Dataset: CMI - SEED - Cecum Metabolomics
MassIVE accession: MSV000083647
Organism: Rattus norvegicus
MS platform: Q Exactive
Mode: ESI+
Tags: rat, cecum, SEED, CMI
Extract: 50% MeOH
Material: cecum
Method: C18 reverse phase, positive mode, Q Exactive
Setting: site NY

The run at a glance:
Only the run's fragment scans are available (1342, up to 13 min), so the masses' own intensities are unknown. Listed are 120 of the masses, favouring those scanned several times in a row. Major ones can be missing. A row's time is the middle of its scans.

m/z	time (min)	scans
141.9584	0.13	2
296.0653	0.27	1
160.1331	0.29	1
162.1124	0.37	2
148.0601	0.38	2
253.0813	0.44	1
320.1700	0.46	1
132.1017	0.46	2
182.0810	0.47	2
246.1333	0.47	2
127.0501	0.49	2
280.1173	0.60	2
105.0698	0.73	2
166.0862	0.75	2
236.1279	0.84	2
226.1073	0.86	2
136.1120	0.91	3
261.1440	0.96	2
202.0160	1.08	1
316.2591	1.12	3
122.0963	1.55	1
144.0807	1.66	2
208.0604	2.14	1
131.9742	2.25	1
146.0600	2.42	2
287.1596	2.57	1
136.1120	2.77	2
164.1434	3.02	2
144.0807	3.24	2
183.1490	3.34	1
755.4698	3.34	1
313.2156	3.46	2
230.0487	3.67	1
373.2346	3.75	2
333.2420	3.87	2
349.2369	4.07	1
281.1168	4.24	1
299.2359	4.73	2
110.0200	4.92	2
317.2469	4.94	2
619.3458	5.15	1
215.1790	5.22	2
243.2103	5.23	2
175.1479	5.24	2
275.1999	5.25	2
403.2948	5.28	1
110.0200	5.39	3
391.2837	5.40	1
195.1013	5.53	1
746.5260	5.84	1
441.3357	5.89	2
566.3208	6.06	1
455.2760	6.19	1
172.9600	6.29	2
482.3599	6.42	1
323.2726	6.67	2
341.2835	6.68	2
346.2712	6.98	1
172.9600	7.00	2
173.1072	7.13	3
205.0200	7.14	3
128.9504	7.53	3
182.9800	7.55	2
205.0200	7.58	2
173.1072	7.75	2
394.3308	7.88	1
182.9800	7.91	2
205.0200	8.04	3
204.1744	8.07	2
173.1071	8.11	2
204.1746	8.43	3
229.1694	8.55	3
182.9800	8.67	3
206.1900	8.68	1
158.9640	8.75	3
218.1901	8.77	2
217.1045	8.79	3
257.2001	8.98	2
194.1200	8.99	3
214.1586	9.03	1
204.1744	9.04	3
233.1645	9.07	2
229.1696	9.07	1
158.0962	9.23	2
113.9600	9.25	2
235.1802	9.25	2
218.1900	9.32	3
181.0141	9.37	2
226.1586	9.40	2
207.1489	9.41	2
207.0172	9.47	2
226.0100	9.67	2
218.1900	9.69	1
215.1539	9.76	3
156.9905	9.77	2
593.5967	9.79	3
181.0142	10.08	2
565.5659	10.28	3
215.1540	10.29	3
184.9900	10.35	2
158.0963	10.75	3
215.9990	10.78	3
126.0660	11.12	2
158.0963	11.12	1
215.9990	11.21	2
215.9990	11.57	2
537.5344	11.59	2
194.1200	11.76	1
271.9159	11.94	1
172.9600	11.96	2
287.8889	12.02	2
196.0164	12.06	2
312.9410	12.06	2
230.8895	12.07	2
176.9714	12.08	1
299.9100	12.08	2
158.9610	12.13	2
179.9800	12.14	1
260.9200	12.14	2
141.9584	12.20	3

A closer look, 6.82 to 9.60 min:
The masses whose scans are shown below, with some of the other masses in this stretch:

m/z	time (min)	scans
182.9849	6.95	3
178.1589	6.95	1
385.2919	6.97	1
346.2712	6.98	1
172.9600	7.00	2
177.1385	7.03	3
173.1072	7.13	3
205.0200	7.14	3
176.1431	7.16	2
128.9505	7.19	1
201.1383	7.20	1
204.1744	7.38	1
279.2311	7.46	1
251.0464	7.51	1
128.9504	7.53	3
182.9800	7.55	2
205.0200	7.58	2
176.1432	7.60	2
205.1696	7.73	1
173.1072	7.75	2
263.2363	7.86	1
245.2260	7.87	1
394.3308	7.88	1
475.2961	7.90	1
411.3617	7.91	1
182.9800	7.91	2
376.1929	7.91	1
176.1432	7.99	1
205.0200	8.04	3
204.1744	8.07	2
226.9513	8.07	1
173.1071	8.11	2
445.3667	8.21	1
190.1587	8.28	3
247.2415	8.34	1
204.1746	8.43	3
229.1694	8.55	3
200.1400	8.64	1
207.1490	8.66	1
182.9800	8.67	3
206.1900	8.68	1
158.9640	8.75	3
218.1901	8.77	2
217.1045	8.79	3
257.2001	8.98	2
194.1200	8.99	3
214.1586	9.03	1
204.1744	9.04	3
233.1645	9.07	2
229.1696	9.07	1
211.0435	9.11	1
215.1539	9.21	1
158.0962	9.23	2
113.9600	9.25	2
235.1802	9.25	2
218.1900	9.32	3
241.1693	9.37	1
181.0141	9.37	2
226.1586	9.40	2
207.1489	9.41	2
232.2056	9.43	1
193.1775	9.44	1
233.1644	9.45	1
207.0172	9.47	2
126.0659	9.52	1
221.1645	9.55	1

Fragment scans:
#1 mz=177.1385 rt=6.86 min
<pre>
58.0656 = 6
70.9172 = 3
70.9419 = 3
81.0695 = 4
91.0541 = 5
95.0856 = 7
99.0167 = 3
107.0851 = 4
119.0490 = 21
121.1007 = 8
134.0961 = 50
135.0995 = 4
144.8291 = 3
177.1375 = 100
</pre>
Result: C11H17N2+; most likely C11H16N2 as [M+H]+. No structure assigned.
Peak assignments: 58.0656 = C3H8N+ (C8H9N lost); 81.0695 = C6H9+ (C5H8N2 lost); 91.0541 = C7H7+ (C4H10N2 lost); 95.0856 = C7H11+ (C4H6N2 lost); 107.0851 = C8H11+ (C3H6N2 lost); 121.1007 = C9H13+ (C2H4N2 lost); 134.0961 = C9H12N+ (C2H5N lost); 177.1375 = C11H17N2+ precursor
Candidates for C11H16N2 [M+H]+, with the chance of each: 1-(3-Methylphenyl)piperazine, Cc1cccc(N2CCNCC2)c1, p=20%; 1-(4-methylphenyl)piperazine, Cc1ccc(N2CCNCC2)cc1, p=5%; Ortho-Methylphenylpiperazine, Cc1ccccc1N1CCNCC1, p=3%; 1-methyl-3-phenylpiperazine, CN1CCNC(c2ccccc2)C1, p=3%; something else, p=69%

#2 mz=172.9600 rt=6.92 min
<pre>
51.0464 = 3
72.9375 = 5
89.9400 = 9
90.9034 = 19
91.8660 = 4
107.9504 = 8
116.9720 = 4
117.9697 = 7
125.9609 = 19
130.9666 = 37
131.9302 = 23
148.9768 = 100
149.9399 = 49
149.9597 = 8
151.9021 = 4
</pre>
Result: Likely inorganic or metal-containing ion.

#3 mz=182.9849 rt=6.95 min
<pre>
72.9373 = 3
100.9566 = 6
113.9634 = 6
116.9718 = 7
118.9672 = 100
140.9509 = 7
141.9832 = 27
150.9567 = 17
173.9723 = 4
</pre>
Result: Likely inorganic or metal-containing ion.

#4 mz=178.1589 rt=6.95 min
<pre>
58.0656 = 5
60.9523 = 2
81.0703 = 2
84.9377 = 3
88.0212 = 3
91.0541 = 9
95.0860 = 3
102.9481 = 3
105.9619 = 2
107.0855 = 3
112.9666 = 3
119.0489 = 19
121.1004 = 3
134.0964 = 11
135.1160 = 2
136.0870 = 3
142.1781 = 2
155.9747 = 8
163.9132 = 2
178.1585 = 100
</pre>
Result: Ion formula C12H20N+; adduct and structure open.

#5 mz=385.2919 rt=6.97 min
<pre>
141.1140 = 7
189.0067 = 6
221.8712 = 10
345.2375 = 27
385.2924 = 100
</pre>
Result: Ion formula C20H42NaO5+; adduct and structure open. Another ion of the same compound would help confirm this.

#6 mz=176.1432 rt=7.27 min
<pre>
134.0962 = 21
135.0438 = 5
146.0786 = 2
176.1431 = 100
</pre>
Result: Ion formula C12H18N+; adduct and structure open.
Peak assignments: 134.0962 = C9H12N+ (C3H6 lost); 176.1431 = C12H18N+ precursor

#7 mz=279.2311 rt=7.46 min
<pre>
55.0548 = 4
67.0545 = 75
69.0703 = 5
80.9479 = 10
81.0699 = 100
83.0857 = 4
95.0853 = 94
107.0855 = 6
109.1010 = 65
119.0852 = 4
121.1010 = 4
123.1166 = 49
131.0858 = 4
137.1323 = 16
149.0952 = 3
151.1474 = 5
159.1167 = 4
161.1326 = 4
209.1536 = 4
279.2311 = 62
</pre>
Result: Ion formula C18H31O2+; adduct and structure open. Class: Fatty Acyls.
Peak assignments: 67.0545 = C5H7+; 69.0703 = C5H9+; 81.0699 = C6H9+ (C12H22O2 lost); 95.0853 = C7H11+ (C11H20O2 lost); 107.0855 = C8H11+ (C10H20O2 lost); 109.1010 = C8H13+ (C10H18O2 lost); 123.1166 = C9H15+ (C9H16O2 lost); 137.1323 = C10H17+ (C8H14O2 lost); 151.1474 = C11H19+ (C7H12O2 lost); 161.1326 = C12H17+ (C6H14O2 lost); 209.1536 = C13H21O2+ (C5H10 lost); 279.2311 = C18H31O2+ precursor

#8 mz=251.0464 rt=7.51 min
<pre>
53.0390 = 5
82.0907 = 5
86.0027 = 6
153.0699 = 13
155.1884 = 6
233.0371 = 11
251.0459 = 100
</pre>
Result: Tentative composition C12H12O4P+.

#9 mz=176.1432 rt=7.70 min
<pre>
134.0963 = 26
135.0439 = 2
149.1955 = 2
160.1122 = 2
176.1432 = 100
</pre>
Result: Ion formula C12H18N+; adduct and structure open.
Peak assignments: 134.0963 = C9H12N+ (C3H6 lost); 160.1122 = C11H14N+ (CH4 lost); 176.1432 = C12H18N+ precursor

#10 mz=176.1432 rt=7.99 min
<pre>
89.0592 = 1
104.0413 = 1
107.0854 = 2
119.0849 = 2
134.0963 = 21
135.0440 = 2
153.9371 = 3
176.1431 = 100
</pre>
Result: Ion formula C12H18N+; adduct and structure open.
Peak assignments: 107.0854 = C8H11+ (C4H7N lost); 119.0849 = C9H11+ (C3H7N lost); 134.0963 = C9H12N+ (C3H6 lost); 176.1431 = C12H18N+ precursor

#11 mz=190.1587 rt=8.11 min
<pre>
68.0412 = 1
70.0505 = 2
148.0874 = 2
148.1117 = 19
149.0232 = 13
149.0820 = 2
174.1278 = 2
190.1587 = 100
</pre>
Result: Ion formula C13H20N+; adduct and structure open.
Peak assignments: 148.1117 = C10H14N+ (C3H6 lost); 174.1278 = C12H16N+ (CH4 lost); 190.1587 = C13H20N+ precursor
Candidates for C13H19N [M+H]+, with the chance of each: 3,3-dimethyl-6-propan-2-yl-1,2-dihydroindole, CC(C)c1ccc2c(c1)NCC2(C)C, p=4%; 2-methyl-8-propan-2-yl-1,2,3,4-tetrahydroquinoline, CC1CCc2cccc(C(C)C)c2N1, p=4%; 3,3-dimethyl-7-propan-2-yl-1,2-dihydroindole, CC(C)c1cccc2c1NCC2(C)C, p=4%; something else, p=88%

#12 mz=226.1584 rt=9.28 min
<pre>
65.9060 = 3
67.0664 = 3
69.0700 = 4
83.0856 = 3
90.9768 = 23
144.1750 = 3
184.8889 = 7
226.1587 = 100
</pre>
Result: Tentative composition C16H20N+. This scan alone may not settle the call.

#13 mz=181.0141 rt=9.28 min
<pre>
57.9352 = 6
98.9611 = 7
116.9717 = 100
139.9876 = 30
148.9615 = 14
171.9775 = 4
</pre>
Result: Likely inorganic or metal-containing ion.

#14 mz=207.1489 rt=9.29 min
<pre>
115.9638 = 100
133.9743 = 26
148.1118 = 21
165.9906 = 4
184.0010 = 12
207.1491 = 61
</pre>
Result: Ion formula C12H19N2O+; adduct and structure open. Another ion of the same compound would help confirm this.

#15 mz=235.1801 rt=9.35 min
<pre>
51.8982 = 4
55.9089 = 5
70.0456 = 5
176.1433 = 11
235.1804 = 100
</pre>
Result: C14H23N2O+; most likely C14H22N2O as [M+H]+. No structure assigned.

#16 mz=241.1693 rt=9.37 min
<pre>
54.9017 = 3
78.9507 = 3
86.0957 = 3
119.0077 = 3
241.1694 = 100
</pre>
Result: Tentative composition C16H21N2+. This scan alone may not settle the call.

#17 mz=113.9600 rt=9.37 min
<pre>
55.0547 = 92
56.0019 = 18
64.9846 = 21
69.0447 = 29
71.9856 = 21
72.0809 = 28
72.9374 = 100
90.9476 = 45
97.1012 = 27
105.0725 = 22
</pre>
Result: Likely inorganic or metal-containing ion. This scan alone may not settle the call.

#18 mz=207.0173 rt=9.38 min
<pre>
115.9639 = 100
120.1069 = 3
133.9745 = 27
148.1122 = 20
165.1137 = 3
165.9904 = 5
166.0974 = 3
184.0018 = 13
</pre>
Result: Likely inorganic or metal-containing ion.

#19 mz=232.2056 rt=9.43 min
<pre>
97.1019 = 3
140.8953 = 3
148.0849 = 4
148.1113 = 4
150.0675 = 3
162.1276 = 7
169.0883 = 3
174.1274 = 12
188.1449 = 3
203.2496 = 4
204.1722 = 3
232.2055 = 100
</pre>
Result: Ion formula C16H26N+; adduct and structure open. This scan alone may not settle the call.
Peak assignments: 97.1019 = C7H13+ (C9H13N lost); 148.1113 = C10H14N+ (C6H12 lost); 162.1276 = C11H16N+ (C5H10 lost); 174.1274 = C12H16N+ (C4H10 lost); 232.2055 = C16H26N+ precursor

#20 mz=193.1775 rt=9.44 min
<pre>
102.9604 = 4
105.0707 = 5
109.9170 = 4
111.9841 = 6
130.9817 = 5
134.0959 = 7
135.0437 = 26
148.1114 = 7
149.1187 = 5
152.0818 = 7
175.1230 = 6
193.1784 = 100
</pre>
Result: Tentative composition C13H22N+. The selected precursor is its M+1 isotope peak.

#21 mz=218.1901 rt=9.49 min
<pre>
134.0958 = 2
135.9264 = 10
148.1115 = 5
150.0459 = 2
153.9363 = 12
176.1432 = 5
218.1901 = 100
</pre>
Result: Ion formula C15H24N+; adduct and structure open. This scan alone may not settle the call.

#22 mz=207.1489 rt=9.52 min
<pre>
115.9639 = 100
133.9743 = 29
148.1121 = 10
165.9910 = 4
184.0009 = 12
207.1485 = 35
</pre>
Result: Tentative composition C12H19N2O+. Another ion of the same compound would help confirm this.

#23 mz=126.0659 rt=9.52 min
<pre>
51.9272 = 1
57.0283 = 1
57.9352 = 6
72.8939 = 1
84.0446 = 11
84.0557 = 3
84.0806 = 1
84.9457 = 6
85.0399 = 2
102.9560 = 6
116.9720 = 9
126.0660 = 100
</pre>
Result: Tentative composition C5H8N3O+. This scan alone may not settle the call.

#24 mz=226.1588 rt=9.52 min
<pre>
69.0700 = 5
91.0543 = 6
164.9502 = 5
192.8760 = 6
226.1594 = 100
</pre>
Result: Ion formula C16H20N+; adduct and structure open.

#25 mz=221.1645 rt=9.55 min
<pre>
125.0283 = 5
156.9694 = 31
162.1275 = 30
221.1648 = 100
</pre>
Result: C13H21N2O+; most likely C13H20N2O as [M+H]+. No structure assigned.

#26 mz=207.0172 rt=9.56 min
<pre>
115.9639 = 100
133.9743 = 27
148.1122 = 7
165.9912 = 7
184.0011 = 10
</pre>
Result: Likely inorganic or metal-containing ion.

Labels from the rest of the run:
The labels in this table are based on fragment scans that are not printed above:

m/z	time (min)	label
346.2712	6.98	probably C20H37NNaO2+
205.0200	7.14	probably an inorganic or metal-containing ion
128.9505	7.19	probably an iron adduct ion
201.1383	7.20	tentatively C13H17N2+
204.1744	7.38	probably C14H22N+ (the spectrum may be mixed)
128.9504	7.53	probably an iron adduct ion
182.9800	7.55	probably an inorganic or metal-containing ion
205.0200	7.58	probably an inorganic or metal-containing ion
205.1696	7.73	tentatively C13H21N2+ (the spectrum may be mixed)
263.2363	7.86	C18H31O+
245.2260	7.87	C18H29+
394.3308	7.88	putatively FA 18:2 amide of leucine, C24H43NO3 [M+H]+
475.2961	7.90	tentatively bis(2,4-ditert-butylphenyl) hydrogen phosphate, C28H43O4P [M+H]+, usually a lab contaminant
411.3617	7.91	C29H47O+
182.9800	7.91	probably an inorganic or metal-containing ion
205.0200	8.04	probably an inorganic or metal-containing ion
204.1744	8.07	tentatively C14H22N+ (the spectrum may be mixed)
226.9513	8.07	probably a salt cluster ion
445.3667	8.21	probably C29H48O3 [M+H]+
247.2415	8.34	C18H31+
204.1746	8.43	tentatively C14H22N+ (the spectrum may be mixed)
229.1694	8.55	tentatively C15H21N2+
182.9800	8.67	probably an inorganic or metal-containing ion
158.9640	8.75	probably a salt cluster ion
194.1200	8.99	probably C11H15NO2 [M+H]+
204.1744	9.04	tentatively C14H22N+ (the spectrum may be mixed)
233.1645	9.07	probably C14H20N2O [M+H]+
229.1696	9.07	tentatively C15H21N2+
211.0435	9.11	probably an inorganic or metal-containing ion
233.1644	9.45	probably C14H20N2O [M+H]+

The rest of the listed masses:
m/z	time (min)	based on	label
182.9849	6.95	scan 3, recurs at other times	probably an inorganic or metal-containing ion (perhaps background, or a peak's tail)
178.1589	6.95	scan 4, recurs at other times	probably C12H20N+ (perhaps background, or a peak's tail)
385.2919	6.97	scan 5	probably C20H42NaO5+
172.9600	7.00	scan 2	probably an inorganic or metal-containing ion
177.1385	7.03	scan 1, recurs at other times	probably C11H16N2 [M+H]+ (perhaps background, or a peak's tail)
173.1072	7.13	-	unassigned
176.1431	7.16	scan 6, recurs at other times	C12H18N+ (perhaps background, or a peak's tail)
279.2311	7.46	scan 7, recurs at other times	C18H31O2+ (perhaps background, or a peak's tail)
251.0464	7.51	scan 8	tentatively C12H12O4P+
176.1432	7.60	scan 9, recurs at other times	C12H18N+ (perhaps background, or a peak's tail)
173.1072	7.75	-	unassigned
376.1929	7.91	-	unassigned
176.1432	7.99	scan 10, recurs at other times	C12H18N+ (perhaps background, or a peak's tail)
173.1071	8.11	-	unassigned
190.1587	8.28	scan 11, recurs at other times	C13H20N+ (perhaps background, or a peak's tail)
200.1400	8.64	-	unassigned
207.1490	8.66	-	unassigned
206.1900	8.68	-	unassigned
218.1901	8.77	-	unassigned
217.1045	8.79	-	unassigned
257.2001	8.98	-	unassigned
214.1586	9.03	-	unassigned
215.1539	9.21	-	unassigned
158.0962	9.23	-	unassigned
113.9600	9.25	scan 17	probably an inorganic or metal-containing ion
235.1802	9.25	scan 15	probably C14H22N2O [M+H]+
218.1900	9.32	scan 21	probably C15H24N+
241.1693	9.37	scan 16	tentatively C16H21N2+
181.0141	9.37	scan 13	probably an inorganic or metal-containing ion
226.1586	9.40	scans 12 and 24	tentatively C16H20N+
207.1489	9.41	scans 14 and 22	probably C12H19N2O+
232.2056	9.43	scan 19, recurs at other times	probably C16H26N+ (perhaps background, or a peak's tail)
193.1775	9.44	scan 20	perhaps an isotope peak of C13H22N+
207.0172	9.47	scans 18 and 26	probably an inorganic or metal-containing ion
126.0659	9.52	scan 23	tentatively C5H8N3O+
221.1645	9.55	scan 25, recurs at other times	probably C13H20N2O [M+H]+ (perhaps background, or a peak's tail)